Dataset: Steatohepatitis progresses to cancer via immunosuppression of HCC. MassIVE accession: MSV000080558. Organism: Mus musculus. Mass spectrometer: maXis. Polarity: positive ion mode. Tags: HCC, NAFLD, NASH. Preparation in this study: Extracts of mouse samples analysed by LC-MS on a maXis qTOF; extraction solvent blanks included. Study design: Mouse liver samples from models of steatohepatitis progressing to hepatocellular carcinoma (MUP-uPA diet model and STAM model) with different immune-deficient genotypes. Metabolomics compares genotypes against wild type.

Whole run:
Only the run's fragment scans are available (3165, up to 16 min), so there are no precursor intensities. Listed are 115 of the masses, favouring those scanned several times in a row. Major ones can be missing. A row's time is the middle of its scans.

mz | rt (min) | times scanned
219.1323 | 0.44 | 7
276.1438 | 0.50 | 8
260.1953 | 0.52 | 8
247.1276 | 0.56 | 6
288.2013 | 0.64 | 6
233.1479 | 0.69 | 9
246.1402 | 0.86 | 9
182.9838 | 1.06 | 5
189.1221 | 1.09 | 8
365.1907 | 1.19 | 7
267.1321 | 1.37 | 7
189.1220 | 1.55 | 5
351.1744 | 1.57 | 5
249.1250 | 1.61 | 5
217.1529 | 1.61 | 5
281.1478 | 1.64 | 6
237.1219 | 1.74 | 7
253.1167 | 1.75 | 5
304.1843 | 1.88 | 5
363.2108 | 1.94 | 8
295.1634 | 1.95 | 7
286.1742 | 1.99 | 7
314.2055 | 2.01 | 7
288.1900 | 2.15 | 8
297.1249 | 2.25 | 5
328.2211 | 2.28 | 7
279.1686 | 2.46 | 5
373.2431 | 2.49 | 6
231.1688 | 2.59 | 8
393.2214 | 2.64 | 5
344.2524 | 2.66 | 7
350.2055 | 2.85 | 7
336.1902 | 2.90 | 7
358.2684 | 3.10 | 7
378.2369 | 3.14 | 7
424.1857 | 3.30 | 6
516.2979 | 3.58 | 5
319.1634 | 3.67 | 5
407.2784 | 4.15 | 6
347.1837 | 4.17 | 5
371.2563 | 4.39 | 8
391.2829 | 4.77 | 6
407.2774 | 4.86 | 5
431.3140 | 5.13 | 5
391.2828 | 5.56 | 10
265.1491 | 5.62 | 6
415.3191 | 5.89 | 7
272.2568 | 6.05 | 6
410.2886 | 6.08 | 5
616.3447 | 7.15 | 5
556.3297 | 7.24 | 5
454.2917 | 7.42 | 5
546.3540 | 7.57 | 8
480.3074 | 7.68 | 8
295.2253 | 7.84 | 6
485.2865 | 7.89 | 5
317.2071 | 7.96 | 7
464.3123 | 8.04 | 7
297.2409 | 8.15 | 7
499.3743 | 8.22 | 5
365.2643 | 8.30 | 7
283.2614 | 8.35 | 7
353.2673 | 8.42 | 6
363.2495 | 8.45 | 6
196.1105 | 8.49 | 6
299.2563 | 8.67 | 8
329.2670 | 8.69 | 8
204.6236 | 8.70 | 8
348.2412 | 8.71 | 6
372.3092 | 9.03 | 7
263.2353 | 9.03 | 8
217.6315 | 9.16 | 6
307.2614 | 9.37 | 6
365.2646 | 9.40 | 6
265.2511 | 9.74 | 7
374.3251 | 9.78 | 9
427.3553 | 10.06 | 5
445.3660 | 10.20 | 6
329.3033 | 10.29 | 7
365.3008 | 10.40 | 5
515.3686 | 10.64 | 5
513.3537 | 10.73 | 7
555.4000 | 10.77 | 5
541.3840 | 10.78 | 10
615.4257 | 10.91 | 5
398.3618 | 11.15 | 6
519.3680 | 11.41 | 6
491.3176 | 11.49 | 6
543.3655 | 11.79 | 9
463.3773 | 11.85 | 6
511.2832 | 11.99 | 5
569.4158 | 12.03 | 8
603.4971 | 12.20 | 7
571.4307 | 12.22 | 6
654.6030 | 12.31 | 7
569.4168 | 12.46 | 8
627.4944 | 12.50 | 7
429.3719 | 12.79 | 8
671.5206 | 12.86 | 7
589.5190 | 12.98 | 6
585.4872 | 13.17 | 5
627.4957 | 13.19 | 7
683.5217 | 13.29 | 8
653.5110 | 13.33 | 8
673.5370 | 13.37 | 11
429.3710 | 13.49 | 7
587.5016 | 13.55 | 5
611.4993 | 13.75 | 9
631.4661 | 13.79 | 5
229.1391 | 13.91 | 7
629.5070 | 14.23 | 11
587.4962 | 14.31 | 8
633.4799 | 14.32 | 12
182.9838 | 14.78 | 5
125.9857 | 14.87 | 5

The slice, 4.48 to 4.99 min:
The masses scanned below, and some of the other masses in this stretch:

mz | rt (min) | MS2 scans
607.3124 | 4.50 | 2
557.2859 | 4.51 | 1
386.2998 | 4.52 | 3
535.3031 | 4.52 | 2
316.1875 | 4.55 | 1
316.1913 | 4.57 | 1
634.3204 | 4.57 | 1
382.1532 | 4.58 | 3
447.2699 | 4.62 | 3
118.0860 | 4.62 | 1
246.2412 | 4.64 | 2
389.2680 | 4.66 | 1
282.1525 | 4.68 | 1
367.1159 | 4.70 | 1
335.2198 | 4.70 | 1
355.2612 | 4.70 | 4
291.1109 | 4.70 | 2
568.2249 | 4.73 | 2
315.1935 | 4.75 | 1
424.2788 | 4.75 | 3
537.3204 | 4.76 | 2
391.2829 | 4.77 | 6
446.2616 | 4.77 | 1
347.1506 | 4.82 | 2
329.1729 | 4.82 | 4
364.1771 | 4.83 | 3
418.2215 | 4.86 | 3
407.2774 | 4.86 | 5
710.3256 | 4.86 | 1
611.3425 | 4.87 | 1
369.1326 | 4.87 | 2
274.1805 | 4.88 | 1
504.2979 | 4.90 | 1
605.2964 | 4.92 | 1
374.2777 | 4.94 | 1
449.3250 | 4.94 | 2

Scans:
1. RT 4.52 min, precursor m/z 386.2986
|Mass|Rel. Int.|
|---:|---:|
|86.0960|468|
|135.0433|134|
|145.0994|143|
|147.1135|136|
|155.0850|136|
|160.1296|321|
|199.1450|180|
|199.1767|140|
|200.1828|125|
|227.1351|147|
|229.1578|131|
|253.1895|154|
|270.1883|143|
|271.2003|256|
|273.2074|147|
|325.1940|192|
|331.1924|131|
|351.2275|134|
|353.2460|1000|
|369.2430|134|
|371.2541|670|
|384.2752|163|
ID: Low-mass fragments fit 155.0850 C12H11+, 86.0960 C5H12N+. Commonly read as 86.0960 (leucine or isoleucine immonium), though other structures fit. Formula: undetermined. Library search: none.

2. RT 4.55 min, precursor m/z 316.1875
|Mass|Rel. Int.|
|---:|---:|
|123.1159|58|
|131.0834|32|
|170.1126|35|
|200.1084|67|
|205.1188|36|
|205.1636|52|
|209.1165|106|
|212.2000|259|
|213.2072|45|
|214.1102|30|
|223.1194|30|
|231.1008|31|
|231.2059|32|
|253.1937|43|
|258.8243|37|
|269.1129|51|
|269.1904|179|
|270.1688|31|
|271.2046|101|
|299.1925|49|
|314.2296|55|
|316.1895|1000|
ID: Low-mass fragments fit 123.1159 C9H15+. Tentative formulas, best first: C19H26NO3+, score 0.08. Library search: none.

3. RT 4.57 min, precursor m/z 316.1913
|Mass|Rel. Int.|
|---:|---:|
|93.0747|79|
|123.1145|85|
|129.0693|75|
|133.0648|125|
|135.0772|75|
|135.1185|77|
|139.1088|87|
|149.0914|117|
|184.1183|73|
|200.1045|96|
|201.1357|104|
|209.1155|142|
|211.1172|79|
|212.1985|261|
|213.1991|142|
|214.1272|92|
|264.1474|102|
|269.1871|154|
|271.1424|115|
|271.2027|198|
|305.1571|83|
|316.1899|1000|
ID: Low-mass fragments fit 129.0693 C10H9+. Formula: undetermined. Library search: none.

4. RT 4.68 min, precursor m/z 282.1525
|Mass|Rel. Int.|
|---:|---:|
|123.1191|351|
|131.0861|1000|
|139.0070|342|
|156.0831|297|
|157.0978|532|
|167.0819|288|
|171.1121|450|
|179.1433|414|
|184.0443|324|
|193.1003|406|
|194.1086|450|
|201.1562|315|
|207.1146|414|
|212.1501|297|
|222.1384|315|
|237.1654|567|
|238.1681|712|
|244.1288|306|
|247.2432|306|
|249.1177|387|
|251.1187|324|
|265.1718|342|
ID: Low-mass fragments fit 131.0861 C10H11+. Formula: undetermined. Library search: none.

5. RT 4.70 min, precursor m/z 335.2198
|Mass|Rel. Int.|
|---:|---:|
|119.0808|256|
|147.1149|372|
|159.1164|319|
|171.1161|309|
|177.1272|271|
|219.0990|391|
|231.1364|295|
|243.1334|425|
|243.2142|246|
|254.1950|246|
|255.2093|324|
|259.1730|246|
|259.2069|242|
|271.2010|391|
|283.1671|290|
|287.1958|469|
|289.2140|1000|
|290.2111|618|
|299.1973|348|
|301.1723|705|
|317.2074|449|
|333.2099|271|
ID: Composition C20H31O4+; not identified further. Some main peaks are unassigned, so the spectrum may be mixed.

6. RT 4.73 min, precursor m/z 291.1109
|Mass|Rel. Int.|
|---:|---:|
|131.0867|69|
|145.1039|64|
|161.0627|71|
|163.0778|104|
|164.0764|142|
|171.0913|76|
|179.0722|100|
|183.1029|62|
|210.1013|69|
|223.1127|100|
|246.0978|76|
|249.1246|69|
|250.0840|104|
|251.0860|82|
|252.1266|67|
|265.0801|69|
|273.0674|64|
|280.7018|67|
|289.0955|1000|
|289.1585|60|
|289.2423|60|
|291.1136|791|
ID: Tentative composition C18H15N2O2+. This scan alone may not settle the call.

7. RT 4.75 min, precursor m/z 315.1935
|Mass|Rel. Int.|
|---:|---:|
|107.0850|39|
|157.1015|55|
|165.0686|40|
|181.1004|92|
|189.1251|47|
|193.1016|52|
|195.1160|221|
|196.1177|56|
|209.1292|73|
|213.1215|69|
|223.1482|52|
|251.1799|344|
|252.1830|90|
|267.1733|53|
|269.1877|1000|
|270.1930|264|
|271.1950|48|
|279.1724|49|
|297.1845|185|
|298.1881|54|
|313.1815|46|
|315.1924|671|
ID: Composition C20H27O3+; not identified further. (p = 1.00). Class: Prenol lipids.
Annotated peaks:
m/z 157.1015 C12H13+ (C8H14O3 lost)
m/z 165.0686 C13H9+
m/z 181.1004 C14H13+ (C6H14O3 lost)
m/z 189.1251 C13H17O+ (C7H10O2 lost)
m/z 195.1160 C15H15+ (C5H12O3 lost)
m/z 223.1482 C17H19+ (C3H8O3 lost)
m/z 251.1799 C19H23+ (CH2O2 + H2O lost)
m/z 267.1733 C19H23O+ (CH4O2 lost)
m/z 269.1877 C19H25O+ (CH2O2 lost)
m/z 279.1724 C20H23O+ (2 H2O lost)
m/z 297.1845 C20H25O2+ (H2O lost)
m/z 315.1924 C20H27O3+ (precursor)

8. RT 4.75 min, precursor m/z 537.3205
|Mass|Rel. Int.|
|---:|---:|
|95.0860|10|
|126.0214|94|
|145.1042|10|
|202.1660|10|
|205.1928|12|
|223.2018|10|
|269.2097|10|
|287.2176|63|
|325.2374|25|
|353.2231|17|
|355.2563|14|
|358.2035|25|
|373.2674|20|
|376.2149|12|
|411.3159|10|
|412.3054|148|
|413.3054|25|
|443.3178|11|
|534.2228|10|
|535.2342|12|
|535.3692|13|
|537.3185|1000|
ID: Tentative composition C25H49N2O8S+. This scan alone may not settle the call. (p = 0.63).
Annotated peaks:
m/z 95.0860 C7H11+
m/z 126.0214 C2H8NO3S+
m/z 145.1042 C8H17S+
m/z 205.1928 C15H25+
m/z 269.2097 C16H29O3+
m/z 325.2374 C19H33O4+
m/z 355.2563 C19H35N2O4+ (C6H14O4S lost)
m/z 358.2035 C18H32NO4S+ (C7H17NO4 lost)
m/z 376.2149 C18H34NO5S+ (C7H15NO3 lost)
m/z 412.3054 C23H42NO5+ (C2H7NO3S lost)
m/z 413.3054 C24H45O3S+ (CH4N2O5 lost)
m/z 537.3185 C25H49N2O8S+ (precursor)
Possible structures for C25H48N2O8S [M+H]+ (probability):
C[N+](C)(C)CC(CC(=O)[O-])OC(=O)CCCCCCCCCCCCCCC(=O)NCCS(=O)(=O)O (in silico), p=0.12
none of these, p=0.88

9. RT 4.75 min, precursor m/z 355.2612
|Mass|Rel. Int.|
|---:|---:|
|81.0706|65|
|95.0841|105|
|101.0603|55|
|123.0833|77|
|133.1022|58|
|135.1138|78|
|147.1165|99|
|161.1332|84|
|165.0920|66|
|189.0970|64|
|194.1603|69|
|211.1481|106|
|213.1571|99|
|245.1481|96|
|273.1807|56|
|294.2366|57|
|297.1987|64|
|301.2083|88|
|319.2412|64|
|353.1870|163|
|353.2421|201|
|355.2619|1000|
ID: Tentative composition C24H35O2+. May be an in-source fragment.

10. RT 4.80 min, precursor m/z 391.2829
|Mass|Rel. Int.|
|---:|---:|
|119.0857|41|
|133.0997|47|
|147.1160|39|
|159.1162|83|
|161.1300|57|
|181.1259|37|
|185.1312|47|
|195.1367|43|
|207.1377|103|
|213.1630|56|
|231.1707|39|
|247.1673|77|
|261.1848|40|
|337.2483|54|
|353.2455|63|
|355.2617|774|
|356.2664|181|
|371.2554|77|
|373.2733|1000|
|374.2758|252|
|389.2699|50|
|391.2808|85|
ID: Formula C24H40O5, ion [M+H-H2O]+. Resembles cholic acid (CC(CCC(=O)O)C1CCC2C3C(O)CC4CC(O)CCC4(C)C3CC(O)C12C) but not peak for peak; possibly an isomer. (Lipids and lipid-like molecules > Steroids and steroid derivatives).
Annotated peaks:
m/z 119.0857 C9H11+
m/z 133.0997 C10H13+
m/z 147.1160 C11H15+
m/z 159.1162 C12H15+
m/z 185.1312 C14H17+
m/z 207.1377 C13H19O2+ (C11H20O2 lost)
m/z 213.1630 C16H21+ (C8H18O4 lost)
m/z 247.1673 C16H23O2+ (C8H16O2 lost)
m/z 355.2617 C24H35O2+ (2 H2O lost)
m/z 373.2733 C24H37O3+ (H2O lost)
m/z 391.2808 C24H39O4+ (precursor)

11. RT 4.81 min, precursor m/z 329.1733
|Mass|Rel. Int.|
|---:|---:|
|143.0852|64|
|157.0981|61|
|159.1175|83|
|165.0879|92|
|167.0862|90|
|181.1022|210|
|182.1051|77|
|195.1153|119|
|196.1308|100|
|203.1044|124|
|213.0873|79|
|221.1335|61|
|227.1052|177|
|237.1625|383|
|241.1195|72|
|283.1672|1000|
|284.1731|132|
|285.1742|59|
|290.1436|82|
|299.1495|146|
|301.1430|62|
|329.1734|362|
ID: Likely formula C20H24O4 ([M+H]+, ion C20H25O4+). (p = 0.84).
Annotated peaks:
m/z 143.0852 C11H11+ (C9H14O4 lost)
m/z 195.1153 C15H15+ (C5H10O4 lost)
m/z 203.1044 C13H15O2+ (C7H10O2 lost)
m/z 227.1052 C15H15O2+ (C5H10O2 lost)
m/z 237.1625 C18H21+ (C2H4O4 lost)
m/z 241.1195 C16H17O2+ (C4H8O2 lost)
m/z 283.1672 C19H23O2+ (CH2O2 lost)
m/z 301.1430 C18H21O4+ (C2H4 lost)
m/z 329.1734 C20H25O4+ (precursor)

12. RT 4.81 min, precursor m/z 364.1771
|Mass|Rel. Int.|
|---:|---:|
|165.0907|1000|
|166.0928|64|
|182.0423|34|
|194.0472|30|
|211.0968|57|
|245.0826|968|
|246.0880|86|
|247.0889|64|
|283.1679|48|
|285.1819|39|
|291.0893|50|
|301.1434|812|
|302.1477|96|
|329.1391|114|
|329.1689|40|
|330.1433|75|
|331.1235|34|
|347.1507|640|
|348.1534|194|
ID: Likely formula C16H26O6S ([M+NH4]+, ion C16H30NO6S+). (p = 0.90).
Annotated peaks:
m/z 165.0907 C10H13O2+
m/z 211.0968 C11H15O4+
m/z 245.0826 C11H17O4S+ (C5H13NO2 lost)
m/z 291.0893 C12H19O6S+ (C4H11N lost)
m/z 301.1434 C15H25O4S+ (CH5NO2 lost)
m/z 329.1391 C16H25O5S+ (H2O + NH3 lost)
m/z 347.1507 C16H27O6S+ (NH3 lost)

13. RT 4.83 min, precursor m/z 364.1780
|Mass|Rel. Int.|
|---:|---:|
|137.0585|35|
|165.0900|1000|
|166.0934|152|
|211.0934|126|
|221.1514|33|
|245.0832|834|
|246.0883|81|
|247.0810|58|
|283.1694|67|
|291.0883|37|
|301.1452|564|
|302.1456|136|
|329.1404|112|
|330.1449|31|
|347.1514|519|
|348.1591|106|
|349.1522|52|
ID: Likely formula C16H26O6S ([M+NH4]+, ion C16H30NO6S+). (p = 0.90).
Annotated peaks:
m/z 165.0900 C10H13O2+
m/z 245.0832 C11H17O4S+ (C5H13NO2 lost)
m/z 301.1452 C15H25O4S+ (CH5NO2 lost)
m/z 329.1404 C16H25O5S+ (H2O + NH3 lost)
m/z 347.1514 C16H27O6S+ (NH3 lost)

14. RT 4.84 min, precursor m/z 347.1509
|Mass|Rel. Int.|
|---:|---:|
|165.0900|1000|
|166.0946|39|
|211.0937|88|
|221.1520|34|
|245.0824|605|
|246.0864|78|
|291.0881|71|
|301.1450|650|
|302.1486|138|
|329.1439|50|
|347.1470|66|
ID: Comes out with scan 12, and the two masses fit one molecule, C16H26O6S, as [M+NH4]+ there and [M+H]+ here. The ion is then C16H27O6S+.
Annotated peaks:
m/z 165.0900 C10H13O2+ (C6H14O4S lost)
m/z 245.0824 C11H17O4S+ (C5H10O2 lost)
m/z 291.0881 C12H19O6S+ (C4H8 lost)
m/z 301.1450 C15H25O4S+ (CH2O2 lost)
m/z 347.1470 C16H27O6S+ (precursor)

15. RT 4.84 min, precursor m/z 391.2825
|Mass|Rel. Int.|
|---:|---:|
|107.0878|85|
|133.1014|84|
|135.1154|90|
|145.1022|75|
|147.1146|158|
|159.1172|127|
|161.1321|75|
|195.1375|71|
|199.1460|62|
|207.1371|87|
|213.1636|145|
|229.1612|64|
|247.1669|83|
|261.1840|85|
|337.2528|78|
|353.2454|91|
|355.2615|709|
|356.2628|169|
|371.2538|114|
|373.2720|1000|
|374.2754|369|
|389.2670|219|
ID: Composition C24H39O4+; not identified further. (p = 1.00).
Annotated peaks:
m/z 133.1014 C10H13+
m/z 135.1154 C10H15+
m/z 159.1172 C12H15+
m/z 161.1321 C12H17+
m/z 195.1375 C12H19O2+ (C12H20O2 lost)
m/z 199.1460 C15H19+ (C9H20O4 lost)
m/z 207.1371 C13H19O2+ (C11H20O2 lost)
m/z 213.1636 C16H21+ (C8H18O4 lost)
m/z 247.1669 C16H23O2+ (C8H16O2 lost)
m/z 261.1840 C17H25O2+ (C7H14O2 lost)
m/z 337.2528 C24H33O+ (3 H2O lost)
m/z 355.2615 C24H35O2+ (2 H2O lost)
m/z 373.2720 C24H37O3+ (H2O lost)
Possible structures (probability):
3beta-Hydroxy-11-oxo-5beta-cholan-24-oic Acid, CC(CCC(=O)O)C1CCC2C3CCC4CC(O)CCC4(C)C3C(=O)CC12C as [M+H]+, p=0.06
cholic acid, CC(CCC(=O)O)C1CCC2C3C(O)CC4CC(O)CCC4(C)C3CC(O)C12C as [M+H-H2O]+, p=0.04
3a,7k-chenodeoxy-cholic-acid, CC(CCC(=O)O)C1CCC2C3C(=O)CC4CC(O)CCC4(C)C3CCC12C as [M+H]+, p=0.04
none of these, p=0.86

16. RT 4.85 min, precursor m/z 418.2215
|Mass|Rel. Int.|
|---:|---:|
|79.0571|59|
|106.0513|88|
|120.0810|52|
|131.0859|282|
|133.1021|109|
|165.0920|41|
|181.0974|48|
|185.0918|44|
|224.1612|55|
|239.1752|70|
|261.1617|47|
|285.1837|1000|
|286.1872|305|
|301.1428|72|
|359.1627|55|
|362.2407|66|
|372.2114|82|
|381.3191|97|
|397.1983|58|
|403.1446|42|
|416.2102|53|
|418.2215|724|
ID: Composition C23H32NO6+; not identified further. (p = 0.91). Class: Prenol lipids. This scan alone may not settle the call.
Annotated peaks:
m/z 120.0810 C8H10N+
m/z 131.0859 C10H11+
m/z 261.1617 C20H21+
m/z 285.1837 C19H25O2+ (C4H7NO4 lost)
m/z 301.1428 C18H21O4+ (C5H11NO2 lost)
m/z 418.2215 C23H32NO6+ (precursor)

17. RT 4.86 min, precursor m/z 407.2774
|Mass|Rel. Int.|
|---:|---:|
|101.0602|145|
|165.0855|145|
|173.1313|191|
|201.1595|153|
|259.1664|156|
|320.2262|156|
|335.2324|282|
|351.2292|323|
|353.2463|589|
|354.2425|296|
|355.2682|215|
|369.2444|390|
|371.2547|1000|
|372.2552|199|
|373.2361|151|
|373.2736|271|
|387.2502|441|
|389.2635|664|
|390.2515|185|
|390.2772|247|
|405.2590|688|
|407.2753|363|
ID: Likely formula C24H38O5 ([M+H]+, ion C24H39O5+).

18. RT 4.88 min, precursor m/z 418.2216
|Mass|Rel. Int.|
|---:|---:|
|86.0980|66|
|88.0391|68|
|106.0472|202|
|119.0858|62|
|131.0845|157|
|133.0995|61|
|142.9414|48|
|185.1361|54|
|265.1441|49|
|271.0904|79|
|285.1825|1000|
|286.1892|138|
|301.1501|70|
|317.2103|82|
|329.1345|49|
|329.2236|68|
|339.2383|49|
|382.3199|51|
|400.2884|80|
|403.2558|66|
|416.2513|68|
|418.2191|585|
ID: Tentative composition C23H32NO6+. (p = 0.80).
Annotated peaks:
m/z 88.0391 C3H6NO2+
m/z 119.0858 C9H11+
m/z 131.0845 C10H11+
m/z 133.0995 C10H13+
m/z 265.1441 C15H21O4+ (C8H11NO2 lost)
m/z 285.1825 C19H25O2+ (C4H7NO4 lost)
m/z 317.2103 C20H29O3+ (C3H3NO3 lost)
m/z 329.1345 C19H21O5+ (C4H11NO lost)
m/z 418.2191 C23H32NO6+ (precursor)

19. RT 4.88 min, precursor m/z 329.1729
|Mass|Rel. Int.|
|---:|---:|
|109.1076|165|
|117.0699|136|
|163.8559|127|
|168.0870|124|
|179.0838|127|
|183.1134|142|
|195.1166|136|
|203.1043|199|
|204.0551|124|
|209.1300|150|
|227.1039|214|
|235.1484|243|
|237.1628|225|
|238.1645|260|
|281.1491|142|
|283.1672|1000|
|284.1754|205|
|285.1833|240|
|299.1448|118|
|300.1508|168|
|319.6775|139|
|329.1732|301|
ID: Composition C20H25O4+; not identified further. (p = 0.99).
Annotated peaks:
m/z 117.0699 C9H9+
m/z 179.0838 C14H11+ (C6H14O4 lost)
m/z 195.1166 C15H15+ (C5H10O4 lost)
m/z 203.1043 C13H15O2+ (C7H10O2 lost)
m/z 209.1300 C16H17+ (C4H8O4 lost)
m/z 227.1039 C15H15O2+ (C5H10O2 lost)
m/z 235.1484 C18H19+ (C2H6O4 lost)
m/z 237.1628 C18H21+ (C2H4O4 lost)
m/z 283.1672 C19H23O2+ (CH2O2 lost)
m/z 284.1754 C19H24O2+•
m/z 285.1833 C19H25O2+ (CO2 lost)
m/z 329.1732 C20H25O4+ (precursor)

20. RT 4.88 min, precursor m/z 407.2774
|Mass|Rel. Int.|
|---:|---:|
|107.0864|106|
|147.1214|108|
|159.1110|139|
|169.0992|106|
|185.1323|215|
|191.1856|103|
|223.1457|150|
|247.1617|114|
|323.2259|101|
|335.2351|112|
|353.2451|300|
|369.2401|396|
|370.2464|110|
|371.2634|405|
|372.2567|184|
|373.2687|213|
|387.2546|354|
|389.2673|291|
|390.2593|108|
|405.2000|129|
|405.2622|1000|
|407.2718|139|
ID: Composition C24H39O5+; not identified further.

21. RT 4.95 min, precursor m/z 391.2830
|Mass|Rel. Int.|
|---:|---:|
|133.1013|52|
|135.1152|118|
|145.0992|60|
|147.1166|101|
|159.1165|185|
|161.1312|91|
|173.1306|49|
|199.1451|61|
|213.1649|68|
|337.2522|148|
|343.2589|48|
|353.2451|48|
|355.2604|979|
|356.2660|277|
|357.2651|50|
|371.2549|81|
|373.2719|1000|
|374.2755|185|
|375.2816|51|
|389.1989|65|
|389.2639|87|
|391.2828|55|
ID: Composition C24H39O4+; not identified further. (p = 1.00). Class: Steroids and steroid derivatives.
Annotated peaks:
m/z 133.1013 C10H13+
m/z 135.1152 C10H15+
m/z 147.1166 C11H15+
m/z 159.1165 C12H15+
m/z 161.1312 C12H17+
m/z 173.1306 C13H17+
m/z 337.2522 C24H33O+ (3 H2O lost)
m/z 355.2604 C24H35O2+ (2 H2O lost)
m/z 373.2719 C24H37O3+ (H2O lost)
m/z 391.2828 C24H39O4+ (precursor)

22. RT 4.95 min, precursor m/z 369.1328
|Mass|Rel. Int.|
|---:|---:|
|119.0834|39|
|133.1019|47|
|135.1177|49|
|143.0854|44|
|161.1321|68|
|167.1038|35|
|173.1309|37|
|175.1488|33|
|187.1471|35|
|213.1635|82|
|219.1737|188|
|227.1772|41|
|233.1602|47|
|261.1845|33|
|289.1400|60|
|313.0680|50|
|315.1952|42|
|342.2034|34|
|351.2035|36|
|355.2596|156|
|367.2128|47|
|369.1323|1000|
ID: Comes out with scan 12, and together they fit one molecule, C16H26O6S, as [M+NH4]+ there and [M+Na]+ here. That would make the ion C16H26NaO6S+.

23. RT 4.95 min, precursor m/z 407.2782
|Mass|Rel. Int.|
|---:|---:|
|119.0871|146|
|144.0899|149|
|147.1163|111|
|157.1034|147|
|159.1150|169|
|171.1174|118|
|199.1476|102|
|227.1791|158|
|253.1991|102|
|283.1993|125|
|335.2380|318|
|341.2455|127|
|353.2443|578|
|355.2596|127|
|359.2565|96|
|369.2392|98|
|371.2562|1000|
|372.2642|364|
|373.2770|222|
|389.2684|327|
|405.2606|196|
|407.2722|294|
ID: Composition C24H39O5+; not identified further. (p = 1.00).
Annotated peaks:
m/z 147.1163 C11H15+
m/z 159.1150 C12H15+
m/z 199.1476 C15H19+
m/z 227.1791 C17H23+ (C7H16O5 lost)
m/z 335.2380 C24H31O+
m/z 341.2455 C23H33O2+
m/z 353.2443 C24H33O2+ (3 H2O lost)
m/z 359.2565 C23H35O3+ (CH4O2 lost)
m/z 371.2562 C24H35O3+ (2 H2O lost)
m/z 372.2642 C24H36O3+•
m/z 389.2684 C24H37O4+ (H2O lost)

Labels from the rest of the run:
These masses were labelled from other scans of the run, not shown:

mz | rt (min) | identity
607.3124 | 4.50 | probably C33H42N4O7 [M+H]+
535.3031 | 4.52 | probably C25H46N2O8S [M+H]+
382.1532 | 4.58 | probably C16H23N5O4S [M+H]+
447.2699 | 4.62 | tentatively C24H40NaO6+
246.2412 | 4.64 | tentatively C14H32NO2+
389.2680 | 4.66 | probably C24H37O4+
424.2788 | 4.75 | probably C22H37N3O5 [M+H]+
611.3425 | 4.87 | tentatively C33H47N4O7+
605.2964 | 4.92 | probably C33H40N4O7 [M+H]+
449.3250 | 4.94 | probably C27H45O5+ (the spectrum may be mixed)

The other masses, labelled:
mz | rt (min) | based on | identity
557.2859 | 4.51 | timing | probably [M+Na]+ of the molecule that gives 535.3031 (C25H46N2O8S)
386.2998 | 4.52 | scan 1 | unassigned
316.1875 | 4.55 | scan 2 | unassigned
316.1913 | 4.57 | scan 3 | unassigned
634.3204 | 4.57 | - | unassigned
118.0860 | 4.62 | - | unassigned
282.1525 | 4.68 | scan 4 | unassigned
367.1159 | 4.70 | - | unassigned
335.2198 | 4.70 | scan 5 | probably C20H31O4+ (the spectrum may be mixed)
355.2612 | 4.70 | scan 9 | tentatively C24H35O2+
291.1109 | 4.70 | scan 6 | tentatively C18H15N2O2+
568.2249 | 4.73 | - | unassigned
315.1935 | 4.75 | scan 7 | C20H27O3+
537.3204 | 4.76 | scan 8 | tentatively C25H49N2O8S+
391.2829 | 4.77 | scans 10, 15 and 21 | tentatively cholic acid or an isomer, C24H40O5 [M+H-H2O]+
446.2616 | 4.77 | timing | probably [M+Na]+ of the molecule that gives 424.2788 (C22H37N3O5)
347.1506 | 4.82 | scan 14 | probably C16H26O6S [M+H]+
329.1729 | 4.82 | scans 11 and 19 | probably C20H24O4 [M+H]+
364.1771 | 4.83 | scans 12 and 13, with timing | probably [M+NH4]+ of the molecule that gives 347.1506 (C16H26O6S)
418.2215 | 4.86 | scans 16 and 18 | probably C23H32NO6+
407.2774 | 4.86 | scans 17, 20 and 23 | probably C24H38O5 [M+H]+
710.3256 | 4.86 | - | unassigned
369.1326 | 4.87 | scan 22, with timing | probably [M+Na]+ of the molecule that gives 347.1506 (C16H26O6S)
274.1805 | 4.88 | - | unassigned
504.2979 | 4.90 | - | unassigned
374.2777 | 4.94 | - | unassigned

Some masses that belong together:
- At 4.52 min, 2 masses probably come from one molecule, C25H46N2O8S: 535.3031 [M+H]+ and 557.2859 [M+Na]+.
- At 4.75 min, 2 masses probably come from one molecule, C22H37N3O5: 424.2788 [M+H]+ and 446.2616 [M+Na]+.
- At 4.82 min, 3 masses probably come from one molecule, C16H26O6S: 347.1506 [M+H]+, 369.1326 [M+Na]+ and 364.1771 [M+NH4]+.